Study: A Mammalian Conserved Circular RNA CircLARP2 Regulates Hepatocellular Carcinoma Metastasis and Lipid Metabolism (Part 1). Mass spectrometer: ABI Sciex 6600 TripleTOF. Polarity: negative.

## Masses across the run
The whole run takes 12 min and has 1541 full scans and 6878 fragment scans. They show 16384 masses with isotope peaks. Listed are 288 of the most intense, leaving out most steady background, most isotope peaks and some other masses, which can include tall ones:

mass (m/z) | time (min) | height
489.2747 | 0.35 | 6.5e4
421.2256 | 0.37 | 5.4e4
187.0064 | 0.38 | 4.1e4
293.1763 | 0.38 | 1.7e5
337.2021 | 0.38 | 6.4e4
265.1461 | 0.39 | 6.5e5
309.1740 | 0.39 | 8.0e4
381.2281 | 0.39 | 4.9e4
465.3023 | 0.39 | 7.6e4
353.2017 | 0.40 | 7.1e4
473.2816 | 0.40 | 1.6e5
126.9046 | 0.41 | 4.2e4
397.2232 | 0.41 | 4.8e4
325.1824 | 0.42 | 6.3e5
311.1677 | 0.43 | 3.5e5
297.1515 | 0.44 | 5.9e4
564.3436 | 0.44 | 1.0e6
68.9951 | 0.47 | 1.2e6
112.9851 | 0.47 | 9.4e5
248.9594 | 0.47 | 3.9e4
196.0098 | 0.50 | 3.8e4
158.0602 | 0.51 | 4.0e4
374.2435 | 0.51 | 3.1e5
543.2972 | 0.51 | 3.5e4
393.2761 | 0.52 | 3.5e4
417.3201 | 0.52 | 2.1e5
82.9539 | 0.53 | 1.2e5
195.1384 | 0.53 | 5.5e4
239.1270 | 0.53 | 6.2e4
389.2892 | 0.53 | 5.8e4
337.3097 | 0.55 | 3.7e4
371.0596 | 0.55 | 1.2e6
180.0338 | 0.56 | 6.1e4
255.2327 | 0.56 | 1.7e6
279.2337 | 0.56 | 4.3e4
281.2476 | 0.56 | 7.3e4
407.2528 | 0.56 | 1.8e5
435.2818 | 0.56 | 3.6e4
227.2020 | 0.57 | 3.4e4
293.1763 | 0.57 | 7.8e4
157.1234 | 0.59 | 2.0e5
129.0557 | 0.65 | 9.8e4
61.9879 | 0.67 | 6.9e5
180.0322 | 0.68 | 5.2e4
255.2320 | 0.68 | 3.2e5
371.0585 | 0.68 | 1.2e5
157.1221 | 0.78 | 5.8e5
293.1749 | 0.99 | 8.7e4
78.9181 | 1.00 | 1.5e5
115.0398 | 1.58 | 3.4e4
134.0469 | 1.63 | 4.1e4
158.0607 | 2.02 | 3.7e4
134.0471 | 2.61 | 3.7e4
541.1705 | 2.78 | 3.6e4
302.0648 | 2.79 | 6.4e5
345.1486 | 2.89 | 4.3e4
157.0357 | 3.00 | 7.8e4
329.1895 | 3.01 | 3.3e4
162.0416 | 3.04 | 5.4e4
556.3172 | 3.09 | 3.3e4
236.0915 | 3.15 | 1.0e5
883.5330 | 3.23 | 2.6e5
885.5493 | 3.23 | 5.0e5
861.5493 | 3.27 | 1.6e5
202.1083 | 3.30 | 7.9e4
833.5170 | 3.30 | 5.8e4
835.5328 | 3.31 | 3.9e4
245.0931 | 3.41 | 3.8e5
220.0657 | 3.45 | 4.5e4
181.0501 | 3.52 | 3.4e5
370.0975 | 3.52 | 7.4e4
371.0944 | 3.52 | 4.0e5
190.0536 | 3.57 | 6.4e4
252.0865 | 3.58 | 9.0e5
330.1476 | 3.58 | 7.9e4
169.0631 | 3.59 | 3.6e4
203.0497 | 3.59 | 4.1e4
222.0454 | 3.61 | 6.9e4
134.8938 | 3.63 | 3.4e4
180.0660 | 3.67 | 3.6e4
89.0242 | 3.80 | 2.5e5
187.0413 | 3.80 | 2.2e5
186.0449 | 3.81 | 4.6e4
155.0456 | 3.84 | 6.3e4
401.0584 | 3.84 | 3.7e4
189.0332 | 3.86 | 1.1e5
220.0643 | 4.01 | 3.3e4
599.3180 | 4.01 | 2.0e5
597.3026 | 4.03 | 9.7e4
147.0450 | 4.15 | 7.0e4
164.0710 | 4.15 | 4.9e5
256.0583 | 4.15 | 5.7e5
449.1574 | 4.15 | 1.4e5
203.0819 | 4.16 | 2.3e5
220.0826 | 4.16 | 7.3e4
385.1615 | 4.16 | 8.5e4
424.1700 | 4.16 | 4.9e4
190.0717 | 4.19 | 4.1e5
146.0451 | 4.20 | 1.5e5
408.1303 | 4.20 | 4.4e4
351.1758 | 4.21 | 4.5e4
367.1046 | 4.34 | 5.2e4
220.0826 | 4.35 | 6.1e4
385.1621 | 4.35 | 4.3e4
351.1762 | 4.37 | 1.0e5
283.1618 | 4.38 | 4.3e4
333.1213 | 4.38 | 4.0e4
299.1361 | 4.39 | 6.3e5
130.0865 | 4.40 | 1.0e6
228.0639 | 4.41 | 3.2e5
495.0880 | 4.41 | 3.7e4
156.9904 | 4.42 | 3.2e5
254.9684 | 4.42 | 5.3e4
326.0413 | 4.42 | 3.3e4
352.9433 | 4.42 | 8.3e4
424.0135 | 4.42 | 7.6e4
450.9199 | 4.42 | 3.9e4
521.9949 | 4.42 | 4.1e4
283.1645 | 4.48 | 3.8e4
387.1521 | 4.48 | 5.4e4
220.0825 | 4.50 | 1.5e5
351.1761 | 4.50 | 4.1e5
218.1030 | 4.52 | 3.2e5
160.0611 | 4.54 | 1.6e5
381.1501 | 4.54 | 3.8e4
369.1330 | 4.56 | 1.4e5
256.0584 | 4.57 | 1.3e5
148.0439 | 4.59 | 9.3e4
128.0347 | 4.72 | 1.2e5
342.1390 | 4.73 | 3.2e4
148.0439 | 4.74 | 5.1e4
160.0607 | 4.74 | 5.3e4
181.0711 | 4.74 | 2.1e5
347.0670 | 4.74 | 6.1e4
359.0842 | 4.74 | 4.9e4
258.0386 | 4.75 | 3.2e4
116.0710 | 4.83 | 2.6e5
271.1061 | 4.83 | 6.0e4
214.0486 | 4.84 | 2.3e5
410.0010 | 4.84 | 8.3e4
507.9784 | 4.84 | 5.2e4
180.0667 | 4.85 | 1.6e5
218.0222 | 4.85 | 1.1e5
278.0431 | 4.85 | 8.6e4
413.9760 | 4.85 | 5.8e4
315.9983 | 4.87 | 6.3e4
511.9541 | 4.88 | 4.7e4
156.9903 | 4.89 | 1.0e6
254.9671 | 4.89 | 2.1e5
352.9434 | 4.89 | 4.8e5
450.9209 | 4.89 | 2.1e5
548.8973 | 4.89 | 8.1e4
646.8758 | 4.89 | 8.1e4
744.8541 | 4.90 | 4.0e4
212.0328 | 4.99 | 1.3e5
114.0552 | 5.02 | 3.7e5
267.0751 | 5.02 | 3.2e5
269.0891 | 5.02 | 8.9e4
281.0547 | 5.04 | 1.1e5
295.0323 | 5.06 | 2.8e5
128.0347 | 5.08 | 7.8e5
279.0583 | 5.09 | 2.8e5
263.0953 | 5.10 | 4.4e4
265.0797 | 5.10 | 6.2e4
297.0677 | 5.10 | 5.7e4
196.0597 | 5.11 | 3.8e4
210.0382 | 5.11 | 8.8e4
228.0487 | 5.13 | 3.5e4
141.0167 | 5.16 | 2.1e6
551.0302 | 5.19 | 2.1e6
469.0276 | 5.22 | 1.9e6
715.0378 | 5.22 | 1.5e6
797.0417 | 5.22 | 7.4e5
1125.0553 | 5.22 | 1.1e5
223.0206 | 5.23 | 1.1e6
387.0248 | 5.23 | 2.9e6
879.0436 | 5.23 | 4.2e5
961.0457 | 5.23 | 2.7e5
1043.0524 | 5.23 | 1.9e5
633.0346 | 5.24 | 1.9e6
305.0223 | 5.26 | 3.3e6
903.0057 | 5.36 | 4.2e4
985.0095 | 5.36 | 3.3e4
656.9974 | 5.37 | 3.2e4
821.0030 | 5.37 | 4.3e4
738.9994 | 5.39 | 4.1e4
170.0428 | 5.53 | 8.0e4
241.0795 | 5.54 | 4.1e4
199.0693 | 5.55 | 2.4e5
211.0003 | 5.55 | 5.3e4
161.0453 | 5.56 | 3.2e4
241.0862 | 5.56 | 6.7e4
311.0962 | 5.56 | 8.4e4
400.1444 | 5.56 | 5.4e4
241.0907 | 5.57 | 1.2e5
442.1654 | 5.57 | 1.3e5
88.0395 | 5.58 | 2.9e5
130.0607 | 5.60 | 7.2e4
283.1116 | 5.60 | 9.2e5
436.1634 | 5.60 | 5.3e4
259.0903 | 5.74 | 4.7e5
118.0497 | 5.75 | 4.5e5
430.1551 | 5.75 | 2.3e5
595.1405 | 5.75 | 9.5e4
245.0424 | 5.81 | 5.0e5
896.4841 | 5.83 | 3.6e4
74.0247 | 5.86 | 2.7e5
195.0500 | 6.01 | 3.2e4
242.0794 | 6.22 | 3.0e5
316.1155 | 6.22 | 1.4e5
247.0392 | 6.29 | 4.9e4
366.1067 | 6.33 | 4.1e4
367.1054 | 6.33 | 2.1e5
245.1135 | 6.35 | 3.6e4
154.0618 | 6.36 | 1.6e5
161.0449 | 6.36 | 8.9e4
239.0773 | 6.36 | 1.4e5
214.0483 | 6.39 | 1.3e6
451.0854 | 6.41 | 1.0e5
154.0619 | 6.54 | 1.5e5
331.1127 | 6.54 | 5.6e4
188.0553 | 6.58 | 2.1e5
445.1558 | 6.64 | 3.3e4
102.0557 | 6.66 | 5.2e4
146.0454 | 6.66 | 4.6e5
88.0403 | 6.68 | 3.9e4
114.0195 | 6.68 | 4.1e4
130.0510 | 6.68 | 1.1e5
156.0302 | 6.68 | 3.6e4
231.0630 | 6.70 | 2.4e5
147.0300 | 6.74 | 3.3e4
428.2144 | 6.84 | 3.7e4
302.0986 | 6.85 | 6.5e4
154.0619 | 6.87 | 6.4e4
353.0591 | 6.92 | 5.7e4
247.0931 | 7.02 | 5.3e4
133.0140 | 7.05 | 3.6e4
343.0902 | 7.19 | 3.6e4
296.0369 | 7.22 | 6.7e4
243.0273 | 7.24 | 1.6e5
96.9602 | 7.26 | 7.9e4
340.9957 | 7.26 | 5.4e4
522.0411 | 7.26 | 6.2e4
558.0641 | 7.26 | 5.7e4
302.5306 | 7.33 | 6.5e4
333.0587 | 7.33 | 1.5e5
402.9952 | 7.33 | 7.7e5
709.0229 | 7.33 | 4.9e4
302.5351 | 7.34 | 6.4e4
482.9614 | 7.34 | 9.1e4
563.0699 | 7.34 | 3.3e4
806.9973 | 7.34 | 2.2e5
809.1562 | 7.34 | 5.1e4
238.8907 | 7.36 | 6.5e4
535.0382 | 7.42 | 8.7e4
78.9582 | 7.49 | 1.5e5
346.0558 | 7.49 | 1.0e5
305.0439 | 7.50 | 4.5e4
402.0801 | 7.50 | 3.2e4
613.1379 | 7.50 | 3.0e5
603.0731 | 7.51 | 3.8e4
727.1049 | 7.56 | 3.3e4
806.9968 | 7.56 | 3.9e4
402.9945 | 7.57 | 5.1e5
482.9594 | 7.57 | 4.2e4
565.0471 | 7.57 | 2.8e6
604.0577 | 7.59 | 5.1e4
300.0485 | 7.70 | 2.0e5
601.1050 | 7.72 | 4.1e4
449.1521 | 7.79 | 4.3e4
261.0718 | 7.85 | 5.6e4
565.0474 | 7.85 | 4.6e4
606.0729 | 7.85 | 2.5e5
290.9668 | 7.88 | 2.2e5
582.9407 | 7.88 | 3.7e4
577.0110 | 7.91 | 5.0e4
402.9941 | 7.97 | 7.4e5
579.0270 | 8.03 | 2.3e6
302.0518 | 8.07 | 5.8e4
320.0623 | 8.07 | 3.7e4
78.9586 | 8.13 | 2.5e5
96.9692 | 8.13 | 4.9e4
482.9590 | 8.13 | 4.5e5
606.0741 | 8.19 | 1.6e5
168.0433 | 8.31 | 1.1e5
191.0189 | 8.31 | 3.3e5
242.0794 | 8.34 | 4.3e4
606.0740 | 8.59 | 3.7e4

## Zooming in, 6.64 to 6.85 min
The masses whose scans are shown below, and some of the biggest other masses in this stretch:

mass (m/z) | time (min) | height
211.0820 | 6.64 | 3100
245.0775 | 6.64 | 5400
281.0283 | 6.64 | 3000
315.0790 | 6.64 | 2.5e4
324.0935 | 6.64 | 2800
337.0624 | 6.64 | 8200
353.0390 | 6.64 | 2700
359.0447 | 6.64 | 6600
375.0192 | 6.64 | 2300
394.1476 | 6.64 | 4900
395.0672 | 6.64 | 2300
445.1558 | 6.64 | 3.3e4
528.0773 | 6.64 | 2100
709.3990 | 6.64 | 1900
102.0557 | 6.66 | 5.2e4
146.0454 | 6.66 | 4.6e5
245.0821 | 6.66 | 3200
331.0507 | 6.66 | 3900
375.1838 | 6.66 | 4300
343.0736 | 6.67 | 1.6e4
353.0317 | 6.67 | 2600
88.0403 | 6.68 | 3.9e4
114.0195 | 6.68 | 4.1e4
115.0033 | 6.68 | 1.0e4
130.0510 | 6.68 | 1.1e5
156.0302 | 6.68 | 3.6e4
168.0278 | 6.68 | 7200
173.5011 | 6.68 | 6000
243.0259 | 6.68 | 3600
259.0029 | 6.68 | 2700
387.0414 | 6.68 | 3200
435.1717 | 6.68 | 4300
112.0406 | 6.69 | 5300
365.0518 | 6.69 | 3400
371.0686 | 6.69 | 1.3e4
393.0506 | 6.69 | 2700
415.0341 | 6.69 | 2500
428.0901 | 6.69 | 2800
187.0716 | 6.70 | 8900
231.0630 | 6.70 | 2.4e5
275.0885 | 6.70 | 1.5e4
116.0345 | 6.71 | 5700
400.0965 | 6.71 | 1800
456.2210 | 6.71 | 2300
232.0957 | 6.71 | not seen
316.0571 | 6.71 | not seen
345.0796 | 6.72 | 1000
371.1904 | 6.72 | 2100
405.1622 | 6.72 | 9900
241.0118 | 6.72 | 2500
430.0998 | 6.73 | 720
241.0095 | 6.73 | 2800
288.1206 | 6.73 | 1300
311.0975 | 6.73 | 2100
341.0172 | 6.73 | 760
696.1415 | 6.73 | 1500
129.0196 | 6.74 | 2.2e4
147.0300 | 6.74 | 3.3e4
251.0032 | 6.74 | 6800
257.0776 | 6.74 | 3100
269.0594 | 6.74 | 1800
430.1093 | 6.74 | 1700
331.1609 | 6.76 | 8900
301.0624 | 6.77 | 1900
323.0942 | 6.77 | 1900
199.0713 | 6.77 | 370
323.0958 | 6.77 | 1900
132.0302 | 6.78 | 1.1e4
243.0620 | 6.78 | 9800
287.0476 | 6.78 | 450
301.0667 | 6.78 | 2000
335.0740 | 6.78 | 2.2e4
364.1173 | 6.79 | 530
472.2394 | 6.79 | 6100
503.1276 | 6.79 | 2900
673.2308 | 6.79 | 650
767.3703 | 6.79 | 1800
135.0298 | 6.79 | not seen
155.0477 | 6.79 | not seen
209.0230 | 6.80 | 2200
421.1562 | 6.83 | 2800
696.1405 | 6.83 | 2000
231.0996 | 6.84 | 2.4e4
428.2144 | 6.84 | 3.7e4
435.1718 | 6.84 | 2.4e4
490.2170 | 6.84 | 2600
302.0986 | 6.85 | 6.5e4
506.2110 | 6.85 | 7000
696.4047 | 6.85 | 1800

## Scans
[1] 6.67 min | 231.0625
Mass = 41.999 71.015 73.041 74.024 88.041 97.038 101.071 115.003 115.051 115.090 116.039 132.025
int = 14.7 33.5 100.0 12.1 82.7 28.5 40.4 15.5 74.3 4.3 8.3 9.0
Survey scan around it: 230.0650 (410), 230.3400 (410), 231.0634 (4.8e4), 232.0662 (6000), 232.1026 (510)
Likely 2-[(2-acetamidoacetyl)amino]butanedioic acid, CC(=O)NCC(=O)NC(CC(=O)O)C(=O)O or a close isomer (C8H12N2O6, [M-H]-). Likely class: Carboxylic acids and derivatives.
Fragment ions:
  41.999 = CNO-
  71.015 = C3H3O2-
  73.041 = C2H5N2O-
  74.024 = C2H4NO2-
  88.041 = C3H6NO2-
  101.071 = C4H9N2O-
  115.003 = C4H3O4-
  115.051 = C4H7N2O2-

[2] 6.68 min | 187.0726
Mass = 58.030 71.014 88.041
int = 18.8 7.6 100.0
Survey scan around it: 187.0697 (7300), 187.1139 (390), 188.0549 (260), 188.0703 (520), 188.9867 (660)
Ion C7H11N2O4-, likely [M-H]- of C7H12N2O4; structure open. Likely class: Carboxylic acids and derivatives.
Fragment ions:
  58.030 = C2H4NO-
  71.014 = C3H3O2-
  88.041 = C3H6NO2-

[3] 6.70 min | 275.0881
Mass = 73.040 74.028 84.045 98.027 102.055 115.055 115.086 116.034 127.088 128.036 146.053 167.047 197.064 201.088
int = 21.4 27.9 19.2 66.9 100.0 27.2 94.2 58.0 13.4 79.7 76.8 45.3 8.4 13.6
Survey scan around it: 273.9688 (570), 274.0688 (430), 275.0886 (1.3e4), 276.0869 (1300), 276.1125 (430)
Ion C10H15N2O7-, likely [M-H]- of C10H16N2O7; structure open. Likely class: Carboxylic acids and derivatives.
Fragment ions:
  73.040 = C2H5N2O-
  84.045 = C4H6NO-
  102.055 = C4H8NO2-
  115.055 = C9H7-
  116.034 = C4H6NO3-
  127.088 = C6H11N2O-
  128.036 = C5H6NO3-
  167.047 = C7H7N2O3-
  201.088 = C8H13N2O4-
Structure candidates for C10H16N2O7 [M-H]-, most likely first:
  0.22 CC(=O)NC(CO)C(=O)NC(CCC(=O)O)C(=O)O (in silico)
  0.78 other

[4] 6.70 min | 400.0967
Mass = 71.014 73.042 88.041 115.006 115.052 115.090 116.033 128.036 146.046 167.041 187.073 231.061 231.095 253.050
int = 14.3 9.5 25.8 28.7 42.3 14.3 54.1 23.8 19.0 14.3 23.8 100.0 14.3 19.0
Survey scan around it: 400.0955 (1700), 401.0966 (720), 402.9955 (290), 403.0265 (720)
Low-mass fragments fit 88.041 C3H6NO2-, 73.042 C2H5N2O-, 71.014 C3H3O2-.

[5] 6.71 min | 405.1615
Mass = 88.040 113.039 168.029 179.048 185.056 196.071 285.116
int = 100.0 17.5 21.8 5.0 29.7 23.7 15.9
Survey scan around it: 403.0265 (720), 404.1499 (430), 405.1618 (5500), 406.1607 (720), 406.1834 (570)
Ion C15H25N4O9-, likely [M-H]- of C15H26N4O9; structure open.
Fragment ions:
  88.040 = C3H6NO2-
  113.039 = C9H5-
  185.056 = C7H9N2O4-
Structure candidates for C15H26N4O9 [M-H]-, most likely first:
  0.16 CC(=O)NC1C(NC(=O)CC(N)C(=O)NC(C)C(=O)O)OC(CO)C(O)C1O (in silico)
  0.84 other

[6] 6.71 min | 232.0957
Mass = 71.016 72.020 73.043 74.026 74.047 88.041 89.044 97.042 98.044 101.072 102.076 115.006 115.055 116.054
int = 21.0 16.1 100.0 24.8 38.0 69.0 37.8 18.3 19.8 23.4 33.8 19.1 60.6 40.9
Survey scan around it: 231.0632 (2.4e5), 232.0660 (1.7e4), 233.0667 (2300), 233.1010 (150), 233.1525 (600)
Low-mass fragments fit 115.055 C9H7-, 101.072 C4H9N2O-, 97.042 C4H5N2O-, 88.041 C3H6NO2-.

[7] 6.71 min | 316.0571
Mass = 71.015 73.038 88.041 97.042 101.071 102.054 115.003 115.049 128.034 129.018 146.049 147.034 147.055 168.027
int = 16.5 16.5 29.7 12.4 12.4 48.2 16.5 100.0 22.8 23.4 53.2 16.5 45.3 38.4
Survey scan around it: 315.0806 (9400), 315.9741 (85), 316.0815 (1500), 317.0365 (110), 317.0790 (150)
Low-mass fragments fit 115.003 C4H3O4-, 101.071 C4H9N2O-, 97.042 C4H5N2O-, 88.041 C3H6NO2-, 71.015 C3H3O2-.

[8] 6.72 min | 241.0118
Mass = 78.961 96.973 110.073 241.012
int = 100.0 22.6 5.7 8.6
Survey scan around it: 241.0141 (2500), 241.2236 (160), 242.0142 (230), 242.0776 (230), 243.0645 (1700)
The ion is C6H10O8P-. A better scan would help confirm this. Some main peaks are unassigned, so the spectrum may be mixed.

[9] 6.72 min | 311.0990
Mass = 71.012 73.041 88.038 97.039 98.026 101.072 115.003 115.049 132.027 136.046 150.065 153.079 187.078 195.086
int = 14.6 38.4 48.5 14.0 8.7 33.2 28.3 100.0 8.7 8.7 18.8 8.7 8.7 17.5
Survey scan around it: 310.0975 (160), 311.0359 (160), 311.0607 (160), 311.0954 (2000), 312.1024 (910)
Low-mass fragments fit 115.003 C4H3O4-, 101.072 C4H9N2O-, 98.026 C4H4NO2-, 73.041 C2H5N2O-, 71.012 C3H3O2-.

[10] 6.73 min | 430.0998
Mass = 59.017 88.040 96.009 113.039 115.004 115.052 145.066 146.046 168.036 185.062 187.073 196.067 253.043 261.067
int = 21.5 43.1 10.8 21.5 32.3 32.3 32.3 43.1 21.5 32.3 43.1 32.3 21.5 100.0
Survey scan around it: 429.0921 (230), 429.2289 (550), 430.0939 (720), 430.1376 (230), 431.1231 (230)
Low-mass fragments fit 115.004 C4H3O4-, 96.009 C4H2NO2-, 88.040 C3H6NO2-.

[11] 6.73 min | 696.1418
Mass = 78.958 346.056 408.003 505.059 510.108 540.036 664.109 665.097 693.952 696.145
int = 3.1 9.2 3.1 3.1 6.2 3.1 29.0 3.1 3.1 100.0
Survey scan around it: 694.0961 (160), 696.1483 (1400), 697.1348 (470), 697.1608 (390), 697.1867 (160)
Candidate ion formulas, none certain: C29H30NO19- 0.74. The first would be C29H31NO19 as [M-H]-. If C29H30NO19-: peaks explained: 665.097 C28H25O19-, 664.109 C28H26NO18-, 505.059 C22H17O14-, 408.003 C12H10NO15-, 346.056 C16H12NO8-. Mass differences fit CH5N to 665.097.

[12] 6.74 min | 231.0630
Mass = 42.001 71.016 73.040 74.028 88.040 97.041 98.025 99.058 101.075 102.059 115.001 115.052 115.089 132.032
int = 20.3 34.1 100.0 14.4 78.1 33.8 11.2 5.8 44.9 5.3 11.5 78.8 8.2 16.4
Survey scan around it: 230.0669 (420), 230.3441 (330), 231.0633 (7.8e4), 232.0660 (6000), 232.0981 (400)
Likely 2-[(2-acetamidoacetyl)amino]butanedioic acid, CC(=O)NCC(=O)NC(CC(=O)O)C(=O)O or a close isomer (C8H12N2O6, [M-H]-). Likely class: Carboxylic acids and derivatives.
Fragment ions:
  73.040 = C2H5N2O-
  88.040 = C3H6NO2-
  97.041 = C4H5N2O-
  98.025 = C4H4NO2-
  115.052 = C4H7N2O2-
  115.089 = C5H11N2O-
  132.032 = C4H6NO4-

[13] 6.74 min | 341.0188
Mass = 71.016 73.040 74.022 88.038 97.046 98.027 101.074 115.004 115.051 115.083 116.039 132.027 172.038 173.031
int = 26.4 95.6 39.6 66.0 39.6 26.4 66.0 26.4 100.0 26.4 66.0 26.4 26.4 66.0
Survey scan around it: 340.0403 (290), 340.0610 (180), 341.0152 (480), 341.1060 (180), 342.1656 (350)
Low-mass fragments fit 115.004 C4H3O4-, 73.040 C2H5N2O-.

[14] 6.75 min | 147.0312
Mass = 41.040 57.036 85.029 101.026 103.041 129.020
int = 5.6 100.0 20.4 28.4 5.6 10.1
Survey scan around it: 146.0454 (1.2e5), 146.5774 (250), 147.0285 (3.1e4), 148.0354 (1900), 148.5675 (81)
Level 2: 2-Hydroxyglutaric acid | C5H8O5 | [M-H]- | O=C(O)CCC(O)C(=O)O No standard was run, so an isomer is possible.
Fragment ions:
  41.040 = C3H5-
  57.036 = C3H5O-
  85.029 = C4H5O2-
  101.026 = C4H5O3-
  103.041 = C4H7O3-
  129.020 = C5H5O4-

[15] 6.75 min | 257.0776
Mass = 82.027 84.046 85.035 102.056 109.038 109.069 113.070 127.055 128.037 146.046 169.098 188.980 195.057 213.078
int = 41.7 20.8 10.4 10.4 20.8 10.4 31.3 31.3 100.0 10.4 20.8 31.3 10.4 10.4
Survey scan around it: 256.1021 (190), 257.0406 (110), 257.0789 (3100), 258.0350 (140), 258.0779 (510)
The ion is C10H13N2O6-. Likely class: Carboxylic acids and derivatives.
Fragment ions:
  84.046 = C4H6NO-
  102.056 = C4H8NO2-
  146.046 = C5H8NO4-
  169.098 = C8H13N2O2-

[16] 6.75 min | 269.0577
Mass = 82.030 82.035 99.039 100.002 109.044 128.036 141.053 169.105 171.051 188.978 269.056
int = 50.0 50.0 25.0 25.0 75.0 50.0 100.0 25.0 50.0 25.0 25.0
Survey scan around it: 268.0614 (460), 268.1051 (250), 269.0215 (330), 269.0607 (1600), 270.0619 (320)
Candidate ion formulas, none certain: C9H12F3N2O2S- 0.17.

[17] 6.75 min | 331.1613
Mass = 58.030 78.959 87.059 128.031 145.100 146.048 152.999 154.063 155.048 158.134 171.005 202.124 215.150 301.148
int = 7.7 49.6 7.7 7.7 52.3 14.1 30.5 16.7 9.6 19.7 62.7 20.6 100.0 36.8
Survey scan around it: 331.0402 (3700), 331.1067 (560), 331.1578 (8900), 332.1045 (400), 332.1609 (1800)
Ion C13H23N4O6-, likely [M-H]- of C13H24N4O6; structure open. Likely class: Polypeptides.
Fragment ions:
  58.030 = C2H4NO-
  154.063 = C6H8N3O2-
  171.005 = C5H3N2O5-
  215.150 = C9H19N4O2-
Structure candidates for C13H24N4O6 [M-H]-, most likely first:
  0.05 CC(=O)NCC(=O)NC(CO)C(=O)NC(CCCCN)C(=O)O (in silico)
  0.05 CC(=O)NC(CO)C(=O)NCC(=O)NC(CCCCN)C(=O)O (in silico)
  0.90 other

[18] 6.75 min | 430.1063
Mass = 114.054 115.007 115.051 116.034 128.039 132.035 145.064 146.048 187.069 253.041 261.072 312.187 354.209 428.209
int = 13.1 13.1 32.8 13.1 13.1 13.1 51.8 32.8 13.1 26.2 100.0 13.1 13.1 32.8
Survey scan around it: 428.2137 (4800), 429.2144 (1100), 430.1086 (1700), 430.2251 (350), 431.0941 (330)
Low-mass fragments fit 116.034 C4H6NO3-.

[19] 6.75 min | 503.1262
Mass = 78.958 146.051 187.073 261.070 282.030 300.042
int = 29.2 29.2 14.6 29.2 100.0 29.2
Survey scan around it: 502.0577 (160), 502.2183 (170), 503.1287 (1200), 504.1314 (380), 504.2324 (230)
Ion C16H28N2O14P-, likely [M-H]- of C16H29N2O14P; structure open. A better scan would help confirm this.
Fragment ions:
  78.958 = O3P-
  261.070 = C14H14O3P-
Structure candidates for C16H29N2O14P [M-H]-, most likely first:
  0.16 CC(=O)NC1C(OP(=O)(O)OC2OC(CO)C(O)C(O)C2NC(C)=O)OC(CO)C(O)C1O
  0.13 diacetylchitobiose-6'-phosphate, CC(=O)NC1C(O)OC(CO)C(OC2OC(COP(=O)(O)O)C(O)C(O)C2NC(C)=O)C1O
  0.10 alpha-ManpAc-(1-P-6)-ManpAc, CC(=O)NC1C(O)OC(COP(=O)(O)OC2OC(CO)C(O)C(O)C2NC(C)=O)C(O)C1O
  0.08 CC(=O)NC1C(O)OC(COC2OC(CO)C(OP(=O)(O)O)C(O)C2NC(C)=O)C(O)C1O
  0.53 other

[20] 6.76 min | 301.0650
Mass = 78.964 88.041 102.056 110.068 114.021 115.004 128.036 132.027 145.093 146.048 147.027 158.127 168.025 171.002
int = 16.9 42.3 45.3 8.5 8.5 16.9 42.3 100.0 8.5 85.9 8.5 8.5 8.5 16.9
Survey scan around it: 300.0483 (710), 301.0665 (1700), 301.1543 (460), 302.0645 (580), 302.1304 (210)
Ion C9H12F3N2O6-, likely [M+CF3COO]- of C7H12N2O4; structure open. Likely class: Carboxylic acids and derivatives. Another ion of the same compound would help confirm this.
Fragment ions:
  88.041 = C3H6NO2-
  102.056 = C4H8NO2-
  168.025 = C8H4F2NO-

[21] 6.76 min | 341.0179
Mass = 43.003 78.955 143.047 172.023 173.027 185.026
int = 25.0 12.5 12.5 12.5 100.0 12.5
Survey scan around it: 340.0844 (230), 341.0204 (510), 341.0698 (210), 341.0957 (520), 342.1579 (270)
Candidate ion formulas, none certain: C12H10N2O8P- 0.59; C15H9N4O2S2- 0.28. The first would be C12H11N2O8P as [M-H]-. The spectrum may be mixed.

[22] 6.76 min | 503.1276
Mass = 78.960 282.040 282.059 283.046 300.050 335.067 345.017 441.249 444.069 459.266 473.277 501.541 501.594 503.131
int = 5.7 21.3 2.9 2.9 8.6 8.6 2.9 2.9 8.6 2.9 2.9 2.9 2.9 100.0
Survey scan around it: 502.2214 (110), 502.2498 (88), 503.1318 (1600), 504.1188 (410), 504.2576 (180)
Ion C16H28N2O14P-, likely [M-H]- of C16H29N2O14P; structure open. A better scan would help confirm this.
Fragment ions:
  78.960 = O3P-
  282.040 = C8H13NO8P-
  282.059 = C5H17NO10P-
  300.050 = C8H15NO9P-
  335.067 = C11H16N2O8P-
  345.017 = C4H14N2O14P-
  503.131 = precursor
Structure candidates for C16H29N2O14P [M-H]-, most likely first:
  0.16 CC(=O)NC1C(OP(=O)(O)OC2OC(CO)C(O)C(O)C2NC(C)=O)OC(CO)C(O)C1O
  0.12 diacetylchitobiose-6'-phosphate, CC(=O)NC1C(O)OC(CO)C(OC2OC(COP(=O)(O)O)C(O)C(O)C2NC(C)=O)C1O
  0.10 alpha-ManpAc-(1-P-6)-ManpAc, CC(=O)NC1C(O)OC(COP(=O)(O)OC2OC(CO)C(O)C(O)C2NC(C)=O)C(O)C1O
  0.06 CC(=O)NC1C(O)OC(COC2OC(CO)C(OP(=O)(O)O)C(O)C2NC(C)=O)C(O)C1O
  0.03 CC(=O)OCC1OC(OCC2OC(O)C(N)C(O)C2OC(C)=O)C(N)C(O)C1OP(=O)(O)O
  0.53 other

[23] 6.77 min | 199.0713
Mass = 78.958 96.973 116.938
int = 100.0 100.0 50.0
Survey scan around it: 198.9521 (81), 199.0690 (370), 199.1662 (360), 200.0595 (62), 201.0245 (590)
Tentative composition C8H11N2O4-. May be an in-source fragment. Some main peaks are unassigned, so the spectrum may be mixed. The spectrum may be mixed.

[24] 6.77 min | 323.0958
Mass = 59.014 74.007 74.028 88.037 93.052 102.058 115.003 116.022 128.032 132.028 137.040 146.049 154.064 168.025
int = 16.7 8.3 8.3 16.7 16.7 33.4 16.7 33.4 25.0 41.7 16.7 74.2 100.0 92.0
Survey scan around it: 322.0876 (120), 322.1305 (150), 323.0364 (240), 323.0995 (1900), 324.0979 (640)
Low-mass fragments fit 115.003 C4H3O4-, 59.014 C2H3O2-.

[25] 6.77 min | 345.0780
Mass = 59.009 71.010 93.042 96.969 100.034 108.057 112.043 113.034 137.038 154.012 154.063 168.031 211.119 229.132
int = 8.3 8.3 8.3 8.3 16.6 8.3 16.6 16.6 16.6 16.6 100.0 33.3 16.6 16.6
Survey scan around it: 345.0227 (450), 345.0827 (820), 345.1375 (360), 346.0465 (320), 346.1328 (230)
Low-mass fragments fit 113.034 C4H5N2O2-.

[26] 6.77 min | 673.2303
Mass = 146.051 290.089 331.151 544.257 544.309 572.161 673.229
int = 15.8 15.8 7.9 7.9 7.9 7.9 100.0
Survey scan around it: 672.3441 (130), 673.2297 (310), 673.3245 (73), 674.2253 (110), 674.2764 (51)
Tentative composition C25H41N2O19-. The spectrum may be mixed.
Fragment ions:
  290.089 = C11H16NO8-
  331.151 = C14H23N2O7-
  572.161 = C24H30NO15-
  673.229 = precursor
Structure candidates for C25H42N2O19 [M-H]-, most likely first:
  0.44 Adgggg, CC(=O)NC1C(O)CC(OC2C(O)C(CO)OC(OC3C(O)C(CO)OC(O)C3NC(C)=O)C2O)(C(=O)O)OC1C(O)C(O)CO
  0.56 other

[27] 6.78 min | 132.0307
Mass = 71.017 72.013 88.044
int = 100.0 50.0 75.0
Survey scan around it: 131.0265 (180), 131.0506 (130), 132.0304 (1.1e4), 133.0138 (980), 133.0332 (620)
The ion is C4H6NO4-. A better scan would help confirm this. Some main peaks are unassigned, so the spectrum may be mixed.

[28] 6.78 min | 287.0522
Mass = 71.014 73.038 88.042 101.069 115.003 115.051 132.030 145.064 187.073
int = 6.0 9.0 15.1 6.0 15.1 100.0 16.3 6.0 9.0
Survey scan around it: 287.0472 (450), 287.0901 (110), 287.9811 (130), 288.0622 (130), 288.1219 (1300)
Tentative composition C8H16O9P-. Another ion of the same compound would help confirm this. Some main peaks are unassigned, so the spectrum may be mixed.

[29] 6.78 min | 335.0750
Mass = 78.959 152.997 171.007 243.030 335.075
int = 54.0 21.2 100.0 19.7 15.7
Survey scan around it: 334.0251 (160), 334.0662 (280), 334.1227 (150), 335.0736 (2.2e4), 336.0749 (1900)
Ion C9H20O11P-, likely [M-H]- of C9H21O11P; structure open.
Fragment ions:
  78.959 = O3P-
  152.997 = C3H6O5P-
  171.007 = C3H8O6P-
  335.075 = precursor
Structure candidates for C9H21O11P [M-H]-, most likely first:
  0.16 O=P(O)(OCC(O)CO)OCC(O)C(O)C(O)C(O)CO (in silico)
  0.84 other

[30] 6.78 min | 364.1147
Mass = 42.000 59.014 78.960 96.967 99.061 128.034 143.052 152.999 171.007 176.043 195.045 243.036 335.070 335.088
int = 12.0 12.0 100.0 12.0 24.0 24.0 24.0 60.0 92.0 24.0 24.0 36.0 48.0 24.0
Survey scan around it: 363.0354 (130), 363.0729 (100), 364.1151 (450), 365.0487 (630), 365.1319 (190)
Candidate ion formulas, none certain: C19H20ClFNO3- 0.31. Low-mass fragments fit 59.014 C2H3O2-.

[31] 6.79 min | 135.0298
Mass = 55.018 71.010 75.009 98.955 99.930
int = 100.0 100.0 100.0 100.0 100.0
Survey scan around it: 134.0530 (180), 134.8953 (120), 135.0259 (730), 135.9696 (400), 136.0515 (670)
The ion is C4H7O5-. Some main peaks are unassigned, so the spectrum may be mixed.

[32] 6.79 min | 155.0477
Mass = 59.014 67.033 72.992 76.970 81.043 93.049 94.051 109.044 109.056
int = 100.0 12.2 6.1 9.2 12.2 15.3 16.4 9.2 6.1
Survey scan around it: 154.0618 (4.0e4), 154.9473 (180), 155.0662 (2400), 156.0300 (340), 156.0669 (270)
Candidate ion formulas, none certain: C6H7N2O3- 0.27; C4H12O4P- 0.25. Low-mass fragments fit 59.014 C2H3O2-.

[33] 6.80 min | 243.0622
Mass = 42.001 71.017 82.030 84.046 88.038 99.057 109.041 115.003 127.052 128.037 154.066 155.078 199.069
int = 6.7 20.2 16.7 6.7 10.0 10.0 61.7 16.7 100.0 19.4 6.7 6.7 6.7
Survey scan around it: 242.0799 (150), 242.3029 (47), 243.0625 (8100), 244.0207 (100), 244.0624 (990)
[M-H]- of C9H12N2O6; a weak lead is PyroGlu-Asp, O=C(O)CC(NC(=O)C1CCC(=O)N1)C(=O)O or something close to it.
Fragment ions:
  82.030 = C4H4NO-
  84.046 = C4H6NO-
  99.057 = C4H7N2O-
  109.041 = C5H5N2O-
  115.003 = C4H3O4-
  127.052 = C5H7N2O2-

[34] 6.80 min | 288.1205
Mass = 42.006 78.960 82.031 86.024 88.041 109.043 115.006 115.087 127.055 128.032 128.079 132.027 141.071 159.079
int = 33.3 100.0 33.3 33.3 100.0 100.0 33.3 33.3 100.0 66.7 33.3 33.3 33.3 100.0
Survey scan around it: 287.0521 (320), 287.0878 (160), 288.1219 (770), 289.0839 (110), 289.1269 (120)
Tentative composition C11H18N3O6-.

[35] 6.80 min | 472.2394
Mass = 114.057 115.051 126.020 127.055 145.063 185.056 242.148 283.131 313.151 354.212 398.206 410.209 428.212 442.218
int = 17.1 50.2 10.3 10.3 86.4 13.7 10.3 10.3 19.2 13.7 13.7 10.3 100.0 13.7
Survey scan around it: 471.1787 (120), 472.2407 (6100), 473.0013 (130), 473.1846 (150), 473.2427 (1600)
Low-mass fragments fit 126.020 C5H4NO3-, 114.057 C5H8NO2-.

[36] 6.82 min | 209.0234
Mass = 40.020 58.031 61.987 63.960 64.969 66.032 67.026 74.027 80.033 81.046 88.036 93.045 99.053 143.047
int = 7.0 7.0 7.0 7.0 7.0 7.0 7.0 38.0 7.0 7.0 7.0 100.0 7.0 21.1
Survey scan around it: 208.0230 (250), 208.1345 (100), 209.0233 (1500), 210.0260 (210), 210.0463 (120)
Low-mass fragments fit 81.046 C4H5N2-, 58.031 C2H4NO-, 40.020 C2H2N-.

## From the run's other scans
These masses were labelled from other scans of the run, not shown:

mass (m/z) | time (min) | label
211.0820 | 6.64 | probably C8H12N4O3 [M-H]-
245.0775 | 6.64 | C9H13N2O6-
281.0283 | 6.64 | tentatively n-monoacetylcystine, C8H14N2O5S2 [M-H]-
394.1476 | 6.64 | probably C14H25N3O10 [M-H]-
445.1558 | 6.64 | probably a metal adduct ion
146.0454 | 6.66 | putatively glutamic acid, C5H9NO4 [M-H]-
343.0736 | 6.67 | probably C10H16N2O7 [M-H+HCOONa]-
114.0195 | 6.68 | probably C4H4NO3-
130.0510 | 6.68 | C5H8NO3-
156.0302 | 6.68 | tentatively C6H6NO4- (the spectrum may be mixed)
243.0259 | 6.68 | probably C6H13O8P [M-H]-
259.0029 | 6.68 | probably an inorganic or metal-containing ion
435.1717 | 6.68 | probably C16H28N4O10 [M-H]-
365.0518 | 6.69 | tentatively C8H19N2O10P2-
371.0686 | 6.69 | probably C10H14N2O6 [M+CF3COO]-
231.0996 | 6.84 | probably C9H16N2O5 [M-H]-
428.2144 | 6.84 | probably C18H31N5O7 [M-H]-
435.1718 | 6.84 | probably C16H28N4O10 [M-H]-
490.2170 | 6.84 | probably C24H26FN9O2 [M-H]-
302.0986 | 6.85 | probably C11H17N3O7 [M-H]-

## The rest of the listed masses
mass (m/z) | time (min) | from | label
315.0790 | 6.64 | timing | probably [2M+Na-2H]- of the molecule that gives 146.0454 (putatively glutamic acid)
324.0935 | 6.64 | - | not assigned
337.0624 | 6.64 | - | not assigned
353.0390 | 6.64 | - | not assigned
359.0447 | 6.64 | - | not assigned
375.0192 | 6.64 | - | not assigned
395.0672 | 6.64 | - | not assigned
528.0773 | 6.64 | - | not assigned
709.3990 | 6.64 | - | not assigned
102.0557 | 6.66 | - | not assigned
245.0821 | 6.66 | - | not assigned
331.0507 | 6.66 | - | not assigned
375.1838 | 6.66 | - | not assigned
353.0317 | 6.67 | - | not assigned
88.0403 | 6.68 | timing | probably an in-source fragment of the molecule that gives 231.0630 (likely 2-[(2-acetamidoacetyl)amino]butanedioic acid or an isomer)
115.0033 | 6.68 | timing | probably an in-source fragment of the molecule that gives 231.0630 (likely 2-[(2-acetamidoacetyl)amino]butanedioic acid or an isomer)
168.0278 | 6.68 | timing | probably [M+Na-2H]- of the molecule that gives 146.0454 (putatively glutamic acid)
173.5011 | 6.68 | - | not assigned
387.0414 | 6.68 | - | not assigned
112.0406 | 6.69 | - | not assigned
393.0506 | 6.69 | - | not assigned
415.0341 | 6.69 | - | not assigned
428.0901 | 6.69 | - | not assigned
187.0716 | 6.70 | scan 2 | probably C7H12N2O4 [M-H]-
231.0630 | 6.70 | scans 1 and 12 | likely 2-[(2-acetamidoacetyl)amino]butanedioic acid or an isomer, C8H12N2O6 [M-H]-
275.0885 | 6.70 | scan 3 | probably C10H16N2O7 [M-H]-
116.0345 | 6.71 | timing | probably an in-source fragment of the molecule that gives 275.0885 (C10H16N2O7)
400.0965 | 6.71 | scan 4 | not assigned
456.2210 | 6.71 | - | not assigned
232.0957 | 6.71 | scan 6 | not assigned
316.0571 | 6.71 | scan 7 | not assigned
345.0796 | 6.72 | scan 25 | not assigned
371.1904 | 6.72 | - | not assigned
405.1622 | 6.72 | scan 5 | probably C15H26N4O9 [M-H]-
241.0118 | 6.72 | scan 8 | probably C6H10O8P- (the spectrum may be mixed)
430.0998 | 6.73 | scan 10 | not assigned
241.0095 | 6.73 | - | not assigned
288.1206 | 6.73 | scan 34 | tentatively C11H18N3O6-
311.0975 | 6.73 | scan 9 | not assigned
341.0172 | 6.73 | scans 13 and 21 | not assigned
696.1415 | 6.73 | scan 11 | not assigned
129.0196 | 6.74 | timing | probably [M-H-H2O]- of the molecule that gives 147.0300 (putatively 2-Hydroxyglutaric acid)
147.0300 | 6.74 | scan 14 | putatively 2-Hydroxyglutaric acid, C5H8O5 [M-H]-
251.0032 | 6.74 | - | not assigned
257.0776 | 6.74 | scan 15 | C10H13N2O6-
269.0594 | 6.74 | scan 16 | not assigned
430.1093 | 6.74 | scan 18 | not assigned
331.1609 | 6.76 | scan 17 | probably C13H24N4O6 [M-H]-
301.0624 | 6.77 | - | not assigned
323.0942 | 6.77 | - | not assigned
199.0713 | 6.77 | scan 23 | tentatively C8H11N2O4- (the spectrum may be mixed)
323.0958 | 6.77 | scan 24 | not assigned
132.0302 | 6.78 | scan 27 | probably C4H6NO4- (the spectrum may be mixed)
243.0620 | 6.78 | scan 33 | tentatively PyroGlu-Asp or an isomer, C9H12N2O6 [M-H]-
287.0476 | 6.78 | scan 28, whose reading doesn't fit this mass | not assigned
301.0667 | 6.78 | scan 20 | probably C7H12N2O4 [M+CF3COO]-
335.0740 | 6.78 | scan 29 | probably C9H21O11P [M-H]-
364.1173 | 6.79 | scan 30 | not assigned
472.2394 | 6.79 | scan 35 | not assigned
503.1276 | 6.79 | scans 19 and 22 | probably C16H29N2O14P [M-H]-
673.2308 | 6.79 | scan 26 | tentatively C25H41N2O19- (the spectrum may be mixed)
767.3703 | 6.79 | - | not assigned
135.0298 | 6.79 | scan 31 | probably C4H7O5- (the spectrum may be mixed) (not in the survey scan, so doubtful)
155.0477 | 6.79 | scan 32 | not assigned
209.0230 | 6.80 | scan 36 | not assigned
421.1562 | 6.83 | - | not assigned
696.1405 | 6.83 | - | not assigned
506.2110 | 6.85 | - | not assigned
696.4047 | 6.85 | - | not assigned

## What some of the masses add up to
- At 6.66 min, 3 masses probably come from one molecule, putatively glutamic acid (C5H9NO4): 146.0454 [M-H]-, 168.0278 [M+Na-2H]- and 315.0790 [2M+Na-2H]-.
- At 6.70 min, 3 masses probably come from one molecule, likely 2-[(2-acetamidoacetyl)amino]butanedioic acid or an isomer (C8H12N2O6): 231.0630 [M-H]-, 88.0403 fragment and 115.0033 fragment.
- At 6.70 min, 2 masses probably come from one molecule, C10H16N2O7: 275.0885 [M-H]- and 116.0345 fragment.
- At 6.74 min, 2 masses probably come from one molecule, putatively 2-Hydroxyglutaric acid (C5H8O5): 147.0300 [M-H]- and 129.0196 [M-H-H2O]-.